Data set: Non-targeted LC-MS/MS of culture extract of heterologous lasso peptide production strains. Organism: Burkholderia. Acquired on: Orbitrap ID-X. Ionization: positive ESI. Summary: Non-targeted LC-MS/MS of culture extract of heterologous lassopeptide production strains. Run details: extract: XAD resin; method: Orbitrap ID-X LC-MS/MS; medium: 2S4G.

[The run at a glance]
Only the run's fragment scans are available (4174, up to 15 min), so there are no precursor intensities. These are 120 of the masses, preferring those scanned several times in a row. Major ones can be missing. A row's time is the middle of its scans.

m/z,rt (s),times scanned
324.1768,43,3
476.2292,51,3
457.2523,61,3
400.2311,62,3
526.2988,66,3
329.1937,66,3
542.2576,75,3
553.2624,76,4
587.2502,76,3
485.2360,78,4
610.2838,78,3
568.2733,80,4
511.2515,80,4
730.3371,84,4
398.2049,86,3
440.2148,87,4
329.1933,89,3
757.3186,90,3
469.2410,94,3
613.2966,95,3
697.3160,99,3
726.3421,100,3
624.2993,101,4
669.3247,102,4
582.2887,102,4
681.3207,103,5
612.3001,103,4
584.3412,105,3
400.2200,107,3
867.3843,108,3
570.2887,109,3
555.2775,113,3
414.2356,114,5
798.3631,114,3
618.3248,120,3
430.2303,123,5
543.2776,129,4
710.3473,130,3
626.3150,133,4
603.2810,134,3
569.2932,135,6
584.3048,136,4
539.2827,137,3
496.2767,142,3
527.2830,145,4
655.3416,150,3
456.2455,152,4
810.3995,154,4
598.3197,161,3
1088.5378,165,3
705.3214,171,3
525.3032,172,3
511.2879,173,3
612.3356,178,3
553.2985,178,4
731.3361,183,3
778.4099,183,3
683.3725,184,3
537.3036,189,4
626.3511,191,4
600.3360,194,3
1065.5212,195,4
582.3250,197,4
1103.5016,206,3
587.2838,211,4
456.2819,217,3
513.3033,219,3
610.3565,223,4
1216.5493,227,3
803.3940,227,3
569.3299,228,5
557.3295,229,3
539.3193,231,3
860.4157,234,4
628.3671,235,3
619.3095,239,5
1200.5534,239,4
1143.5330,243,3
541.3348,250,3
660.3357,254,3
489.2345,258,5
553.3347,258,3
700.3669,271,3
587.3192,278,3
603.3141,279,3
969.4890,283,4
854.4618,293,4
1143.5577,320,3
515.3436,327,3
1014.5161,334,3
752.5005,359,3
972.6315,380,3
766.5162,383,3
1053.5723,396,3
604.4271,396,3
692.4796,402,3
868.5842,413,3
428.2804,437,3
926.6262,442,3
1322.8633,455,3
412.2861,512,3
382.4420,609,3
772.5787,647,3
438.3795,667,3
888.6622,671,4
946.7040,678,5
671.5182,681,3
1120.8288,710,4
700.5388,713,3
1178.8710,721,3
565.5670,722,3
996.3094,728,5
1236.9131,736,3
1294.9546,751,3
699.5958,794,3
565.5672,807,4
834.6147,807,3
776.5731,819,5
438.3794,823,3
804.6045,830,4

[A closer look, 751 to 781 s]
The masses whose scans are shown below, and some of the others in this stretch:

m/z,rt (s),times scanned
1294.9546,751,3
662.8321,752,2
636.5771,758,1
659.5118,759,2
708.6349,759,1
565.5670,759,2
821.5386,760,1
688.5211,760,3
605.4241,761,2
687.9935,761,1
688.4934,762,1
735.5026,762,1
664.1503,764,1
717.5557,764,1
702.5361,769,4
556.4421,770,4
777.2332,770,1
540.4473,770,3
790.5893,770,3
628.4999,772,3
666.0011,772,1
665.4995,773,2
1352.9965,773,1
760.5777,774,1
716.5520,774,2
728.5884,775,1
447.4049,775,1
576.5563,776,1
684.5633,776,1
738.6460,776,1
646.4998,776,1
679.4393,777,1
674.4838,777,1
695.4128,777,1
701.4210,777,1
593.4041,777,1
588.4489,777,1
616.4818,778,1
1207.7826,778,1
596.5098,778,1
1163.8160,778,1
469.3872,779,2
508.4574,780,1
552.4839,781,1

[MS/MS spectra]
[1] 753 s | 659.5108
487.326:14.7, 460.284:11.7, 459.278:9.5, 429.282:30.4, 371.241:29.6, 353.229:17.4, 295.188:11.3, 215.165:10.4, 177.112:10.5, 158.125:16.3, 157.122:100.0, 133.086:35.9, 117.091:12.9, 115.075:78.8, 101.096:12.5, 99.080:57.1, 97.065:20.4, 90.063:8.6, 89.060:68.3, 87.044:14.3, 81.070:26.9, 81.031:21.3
Low-mass fragments fit 157.122 C9H17O2+, 133.086 C6H13O3+, 117.091 C6H13O2+, 115.075 C6H11O2+, 101.096 C6H13O+, 99.080 C6H11O+, 97.065 C6H9O+, 89.060 C4H9O2+, 87.044 C4H7O2+, 81.070 C6H9+. Commonly read as 133.086 (polyethylene glycol unit), 89.060 (polyethylene glycol unit), though other structures fit.

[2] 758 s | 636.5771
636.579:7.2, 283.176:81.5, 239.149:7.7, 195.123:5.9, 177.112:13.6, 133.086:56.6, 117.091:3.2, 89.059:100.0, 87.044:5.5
Best ion formula, uncertain: C36H78NO7+.
Structure candidates for C36H74O7 [M+NH4]+, most likely first: 0.09 CCCCCCCCCCCCOCCOCCOCCOCCOCCOCCOCCCCCCCCCCCC; 0.08 CCCCCCCCCCCCCCCCCCCCCCCCOCCOCCOCCOCCOCCOCCO (in silico); 0.83 other
Fragment ions: 87.044 = C4H7O2+; 195.123 = C8H19O5+; 239.149 = C10H23O6+; 283.176 = C12H27O7+; 636.579 = C36H78NO7+ precursor

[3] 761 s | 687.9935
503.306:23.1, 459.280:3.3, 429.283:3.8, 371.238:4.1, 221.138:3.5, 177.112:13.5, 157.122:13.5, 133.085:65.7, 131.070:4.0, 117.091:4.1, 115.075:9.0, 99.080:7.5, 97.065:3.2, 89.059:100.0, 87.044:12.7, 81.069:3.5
Low-mass fragments fit 89.059 C4H9O2+, 87.044 C4H7O2+. Commonly read as 89.059 (polyethylene glycol unit), though other structures fit.

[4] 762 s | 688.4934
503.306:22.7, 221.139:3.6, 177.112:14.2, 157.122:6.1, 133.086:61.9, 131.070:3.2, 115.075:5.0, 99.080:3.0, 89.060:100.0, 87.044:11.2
Low-mass fragments fit 157.122 C9H17O2+, 133.086 C6H13O3+, 89.060 C4H9O2+, 87.044 C4H7O2+. Commonly read as 133.086 (polyethylene glycol unit), 89.060 (polyethylene glycol unit), though other structures fit.

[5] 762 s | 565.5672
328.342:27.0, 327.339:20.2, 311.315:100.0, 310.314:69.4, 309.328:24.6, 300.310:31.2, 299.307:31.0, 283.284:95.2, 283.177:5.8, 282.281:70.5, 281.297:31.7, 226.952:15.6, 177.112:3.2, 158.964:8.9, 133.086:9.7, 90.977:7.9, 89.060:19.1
Ion formula C36H73N2O2+; adduct and structure open.

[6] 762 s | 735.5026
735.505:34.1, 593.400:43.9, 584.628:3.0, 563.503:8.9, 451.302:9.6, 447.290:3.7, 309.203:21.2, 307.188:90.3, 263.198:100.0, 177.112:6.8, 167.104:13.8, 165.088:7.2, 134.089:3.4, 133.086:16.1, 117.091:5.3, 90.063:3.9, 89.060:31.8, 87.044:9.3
Low-mass fragments fit 89.060 C4H9O2+, 87.044 C4H7O2+. Commonly read as 89.060 (polyethylene glycol unit), though other structures fit.

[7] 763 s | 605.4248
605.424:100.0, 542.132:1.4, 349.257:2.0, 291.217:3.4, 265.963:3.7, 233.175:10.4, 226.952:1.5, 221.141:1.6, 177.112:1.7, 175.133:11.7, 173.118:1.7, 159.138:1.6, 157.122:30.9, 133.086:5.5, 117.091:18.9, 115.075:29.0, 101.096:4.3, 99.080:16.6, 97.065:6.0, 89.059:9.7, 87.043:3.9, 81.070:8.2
Likely Polidocanol, CCCCCCCCCCCCOCCOCCOCCOCCOCCOCCOCCOCCOCCO or a close isomer (C30H62O10, [M+Na]+). Class: Organooxygen compounds. Another ion of the same compound would help confirm this.
Fragment ions: 81.070 = C6H9+; 87.043 = C4H7O2+; 89.059 = C4H9O2+; 97.065 = C6H9O+; 99.080 = C6H11O+; 101.096 = C6H13O+; 115.075 = C6H11O2+; 117.091 = C6H13O2+; 133.086 = C6H13O3+; 157.122 = C9H17O2+; 159.138 = C9H19O2+; 173.118 = C9H17O3+; 175.133 = C9H19O3+; 177.112 = C8H17O4+; 233.175 = C12H25O4+; 291.217 = C15H31O5+; 605.424 = C30H62NaO10+ precursor

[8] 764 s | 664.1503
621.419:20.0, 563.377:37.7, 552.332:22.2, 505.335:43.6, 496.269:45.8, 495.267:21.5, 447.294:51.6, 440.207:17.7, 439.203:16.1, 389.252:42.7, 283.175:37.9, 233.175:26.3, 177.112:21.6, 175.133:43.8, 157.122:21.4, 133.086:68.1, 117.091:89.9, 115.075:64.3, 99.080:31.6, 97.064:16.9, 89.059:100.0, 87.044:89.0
Low-mass fragments fit 157.122 C9H17O2+, 89.059 C4H9O2+, 87.044 C4H7O2+. Commonly read as 89.059 (polyethylene glycol unit), though other structures fit. Formula candidates: C29H30NO17+, score 0.20.

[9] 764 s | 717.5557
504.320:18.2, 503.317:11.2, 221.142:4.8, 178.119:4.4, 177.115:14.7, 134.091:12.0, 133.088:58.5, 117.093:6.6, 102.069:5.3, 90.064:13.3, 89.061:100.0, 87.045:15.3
Best ion formula, uncertain: C36H78NO12+. What was isolated is the M+1 isotope of that ion.

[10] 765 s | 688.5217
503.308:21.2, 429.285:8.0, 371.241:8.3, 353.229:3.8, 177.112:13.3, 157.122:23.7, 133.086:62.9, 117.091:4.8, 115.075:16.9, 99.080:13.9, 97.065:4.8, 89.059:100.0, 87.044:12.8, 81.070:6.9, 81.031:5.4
Likely formula C34H70O12 ([M+NH4]+, ion C34H74NO12+). Class: Organooxygen compounds.
Structure candidates for C34H70O12 [M+NH4]+, most likely first: 0.36 CCCCCCCCCCCCOCCOCCOCCOCCOCCOCCOCCOCCOCCOCCOCCO; 0.04 CCCCCCCCCCC(C)OCCOCCOCCOCCOCCOCCOCCOCCOCCOCCOCCO (in silico); 0.60 other
Fragment ions: 81.070 = C6H9+; 87.044 = C4H7O2+; 89.059 = C4H9O2+; 97.065 = C6H9O+; 99.080 = C6H11O+; 115.075 = C6H11O2+; 117.091 = C6H13O2+; 133.086 = C6H13O3+; 157.122 = C9H17O2+; 177.112 = C8H17O4+; 503.308 = C22H47O12+ (C12H27N lost)

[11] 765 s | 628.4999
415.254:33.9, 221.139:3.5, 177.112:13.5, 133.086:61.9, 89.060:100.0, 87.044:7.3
Tentatively CCCCCCCCCCCCCCOCCOCCOCCOCCOCCOCCOCCOCCOCCO or a related isomer (C32H66O10, [M+NH4]+). Class: Organooxygen compounds.
Fragment ions: 87.044 = C4H7O2+; 89.060 = C4H9O2+; 133.086 = C6H13O3+; 177.112 = C8H17O4+; 415.254 = C18H39O10+

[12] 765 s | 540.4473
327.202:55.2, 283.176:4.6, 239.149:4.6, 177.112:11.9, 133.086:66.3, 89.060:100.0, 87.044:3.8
Tentatively CCCCCCCCCCCCCCOCCOCCOCCOCCOCCOCCOCCO or a related isomer (C28H58O8, [M+NH4]+). Class: Organooxygen compounds.
Fragment ions: 239.149 = C10H23O6+; 283.176 = C12H27O7+; 327.202 = C14H31O8+

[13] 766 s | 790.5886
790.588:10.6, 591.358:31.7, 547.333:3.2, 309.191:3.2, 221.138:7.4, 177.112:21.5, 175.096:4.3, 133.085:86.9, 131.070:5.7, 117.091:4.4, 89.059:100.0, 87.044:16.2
Likely formula C39H80O14 ([M+NH4]+, ion C39H84NO14+). Class: Organooxygen compounds.
Fragment ions: 87.044 = C4H7O2+; 89.059 = C4H9O2+; 117.091 = C6H13O2+; 131.070 = C6H11O3+; 133.085 = C6H13O3+; 175.096 = C8H15O4+; 177.112 = C8H17O4+; 221.138 = C10H21O5+; 591.358 = C26H55O14+ (C13H29N lost); 790.588 = C39H84NO14+ precursor

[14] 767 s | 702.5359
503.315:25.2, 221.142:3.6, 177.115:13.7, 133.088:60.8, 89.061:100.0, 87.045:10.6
Best ion formula, uncertain: C35H76NO12+.

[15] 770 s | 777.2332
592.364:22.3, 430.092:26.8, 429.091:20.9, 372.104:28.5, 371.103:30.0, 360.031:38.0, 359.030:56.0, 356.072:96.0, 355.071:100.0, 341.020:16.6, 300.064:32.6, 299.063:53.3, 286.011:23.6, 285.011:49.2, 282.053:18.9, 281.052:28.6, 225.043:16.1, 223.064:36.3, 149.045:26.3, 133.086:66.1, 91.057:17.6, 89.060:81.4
Low-mass fragments fit 149.045 C5H9O5+, 133.086 C6H13O3+, 89.060 C4H9O2+. Commonly read as 133.086 (polyethylene glycol unit), 89.060 (polyethylene glycol unit), though other structures fit.

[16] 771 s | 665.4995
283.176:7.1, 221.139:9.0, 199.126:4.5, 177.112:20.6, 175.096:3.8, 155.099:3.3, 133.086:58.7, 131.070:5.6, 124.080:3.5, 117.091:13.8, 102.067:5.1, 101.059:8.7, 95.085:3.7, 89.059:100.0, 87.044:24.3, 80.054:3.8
Formula candidates: C39H69O8+, score 0.88. Top candidate: [M+H]+ of C39H68O8. Assuming C39H69O8+: peaks explained: 283.176 C12H27O7+, 131.070 C6H11O3+, 117.091 C6H13O2+, 101.059 C5H9O2+, 87.044 C4H7O2+.

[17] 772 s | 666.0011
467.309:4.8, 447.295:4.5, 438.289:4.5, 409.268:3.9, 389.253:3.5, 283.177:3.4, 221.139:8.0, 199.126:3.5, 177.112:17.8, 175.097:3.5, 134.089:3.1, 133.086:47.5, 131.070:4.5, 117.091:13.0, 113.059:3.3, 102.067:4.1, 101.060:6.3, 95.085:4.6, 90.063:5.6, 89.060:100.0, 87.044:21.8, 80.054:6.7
Low-mass fragments fit 133.086 C6H13O3+, 117.091 C6H13O2+, 101.060 C5H9O2+, 89.060 C4H9O2+, 87.044 C4H7O2+. Commonly read as 133.086 (polyethylene glycol unit), 89.060 (polyethylene glycol unit), though other structures fit.

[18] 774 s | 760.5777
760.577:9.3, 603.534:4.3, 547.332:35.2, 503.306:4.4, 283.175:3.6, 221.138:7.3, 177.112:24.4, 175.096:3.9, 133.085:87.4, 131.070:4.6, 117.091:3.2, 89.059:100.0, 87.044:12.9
Likely formula C38H78O13 ([M+NH4]+, ion C38H82NO13+). Class: Organooxygen compounds.
Structure candidates for C38H78O13 [M+NH4]+, most likely first: 0.36 CCCCCCCCCCCCCCOCCOCCOCCOCCOCCOCCOCCOCCOCCOCCOCCOCCO; 0.03 CCCCCCCCCCCCC(C)OCCOCCOCCOCCOCCOCCOCCOCCOCCOCCOCCOCCO (in silico); 0.61 other
Fragment ions: 87.044 = C4H7O2+; 89.059 = C4H9O2+; 131.070 = C6H11O3+; 133.085 = C6H13O3+; 177.112 = C8H17O4+; 221.138 = C10H21O5+; 503.306 = C22H47O12+; 547.332 = C24H51O13+; 760.577 = C38H82NO13+ precursor

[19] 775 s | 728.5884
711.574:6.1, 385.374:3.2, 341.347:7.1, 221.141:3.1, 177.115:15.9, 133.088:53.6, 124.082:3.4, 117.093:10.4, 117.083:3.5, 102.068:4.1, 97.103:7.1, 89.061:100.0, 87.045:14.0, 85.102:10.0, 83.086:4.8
Ion formula C38H82NO11+; adduct and structure open. This scan alone may not settle the call.

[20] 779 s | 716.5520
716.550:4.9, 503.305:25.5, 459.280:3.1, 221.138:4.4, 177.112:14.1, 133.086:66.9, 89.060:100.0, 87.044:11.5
Likely formula C36H74O12 ([M+NH4]+, ion C36H78NO12+). Class: Organooxygen compounds.
Structure candidates for C36H74O12 [M+NH4]+, most likely first: 0.46 CCCCCCCCCCCCCCOCCOCCOCCOCCOCCOCCOCCOCCOCCOCCOCCO; 0.54 other
Fragment ions: 87.044 = C4H7O2+; 89.060 = C4H9O2+; 133.086 = C6H13O3+; 177.112 = C8H17O4+; 221.138 = C10H21O5+; 503.305 = C22H47O12+; 716.550 = C36H78NO12+ precursor

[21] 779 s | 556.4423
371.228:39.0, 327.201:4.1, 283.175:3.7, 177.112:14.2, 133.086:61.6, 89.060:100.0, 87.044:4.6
Likely Octaethylene glycol monododecyl ether, CCCCCCCCCCCCOCCOCCOCCOCCOCCOCCOCCOCCO or a close isomer (C28H58O9, [M+NH4]+). Class: Organooxygen compounds.
Fragment ions: 87.044 = C4H7O2+; 89.060 = C4H9O2+; 133.086 = C6H13O3+; 177.112 = C8H17O4+; 327.201 = C14H31O8+; 371.228 = C16H35O9+ (C12H27N lost)

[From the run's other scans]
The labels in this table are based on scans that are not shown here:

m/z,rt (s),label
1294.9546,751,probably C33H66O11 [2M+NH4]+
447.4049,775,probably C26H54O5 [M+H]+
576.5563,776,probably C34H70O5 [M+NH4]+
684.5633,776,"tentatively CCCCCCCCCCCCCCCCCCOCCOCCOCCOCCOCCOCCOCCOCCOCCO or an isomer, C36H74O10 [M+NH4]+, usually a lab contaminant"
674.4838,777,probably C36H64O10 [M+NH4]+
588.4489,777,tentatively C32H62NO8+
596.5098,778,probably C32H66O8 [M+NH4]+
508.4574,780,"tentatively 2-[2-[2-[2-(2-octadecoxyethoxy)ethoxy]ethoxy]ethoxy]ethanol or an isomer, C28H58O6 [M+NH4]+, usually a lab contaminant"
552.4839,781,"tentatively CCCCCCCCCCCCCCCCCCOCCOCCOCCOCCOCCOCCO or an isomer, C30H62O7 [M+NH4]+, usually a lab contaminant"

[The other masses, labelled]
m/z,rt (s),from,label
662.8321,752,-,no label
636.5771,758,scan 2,tentatively C36H78NO7+
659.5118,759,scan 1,no label
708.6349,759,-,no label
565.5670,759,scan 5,probably C36H73N2O2+
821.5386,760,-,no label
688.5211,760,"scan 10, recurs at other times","probably C34H70O12 [M+NH4]+ (perhaps background, or a peak's tail)"
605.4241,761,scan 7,"likely Polidocanol or an isomer, C30H62O10 [M+Na]+, usually a lab contaminant"
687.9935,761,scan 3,no label
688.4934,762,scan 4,no label
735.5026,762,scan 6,no label
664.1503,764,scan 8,no label
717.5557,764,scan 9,perhaps an isotope peak of C36H78NO12+
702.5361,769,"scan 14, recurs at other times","tentatively C35H76NO12+ (perhaps background, or a peak's tail)"
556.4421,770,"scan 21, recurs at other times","likely Octaethylene glycol monododecyl ether or an isomer, C28H58O9 [M+NH4]+, usually a lab contaminant (perhaps background, or a peak's tail)"
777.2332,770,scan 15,no label
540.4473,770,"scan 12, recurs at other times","tentatively CCCCCCCCCCCCCCOCCOCCOCCOCCOCCOCCOCCO or an isomer, C28H58O8 [M+NH4]+, usually a lab contaminant (perhaps background, or a peak's tail)"
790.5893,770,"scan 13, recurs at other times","probably C39H80O14 [M+NH4]+ (perhaps background, or a peak's tail)"
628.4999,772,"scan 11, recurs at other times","tentatively CCCCCCCCCCCCCCOCCOCCOCCOCCOCCOCCOCCOCCOCCO or an isomer, C32H66O10 [M+NH4]+, usually a lab contaminant (perhaps background, or a peak's tail)"
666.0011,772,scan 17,no label
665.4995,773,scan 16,no label
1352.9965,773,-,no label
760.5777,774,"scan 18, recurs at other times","probably C38H78O13 [M+NH4]+ (perhaps background, or a peak's tail)"
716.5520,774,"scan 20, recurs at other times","probably C36H74O12 [M+NH4]+ (perhaps background, or a peak's tail)"
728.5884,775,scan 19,probably C38H82NO11+
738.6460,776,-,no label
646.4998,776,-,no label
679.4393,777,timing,probably [M+Na]+ of the molecule that gives 674.4838 (C36H64O10)
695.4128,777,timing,probably [M+K]+ of the molecule that gives 674.4838 (C36H64O10)
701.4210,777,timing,probably [M+2Na-H]+ of the molecule that gives 674.4838 (C36H64O10)
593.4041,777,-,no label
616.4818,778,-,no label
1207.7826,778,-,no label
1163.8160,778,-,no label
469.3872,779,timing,probably [M+Na]+ of the molecule that gives 447.4049 (C26H54O5)

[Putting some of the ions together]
- At 775 s, 2 masses probably come from one molecule, C26H54O5: 447.4049 [M+H]+ and 469.3872 [M+Na]+.
- At 777 s, 4 masses probably come from one molecule, C36H64O10: 674.4838 [M+NH4]+, 679.4393 [M+Na]+, 695.4128 [M+K]+ and 701.4210 [M+2Na-H]+.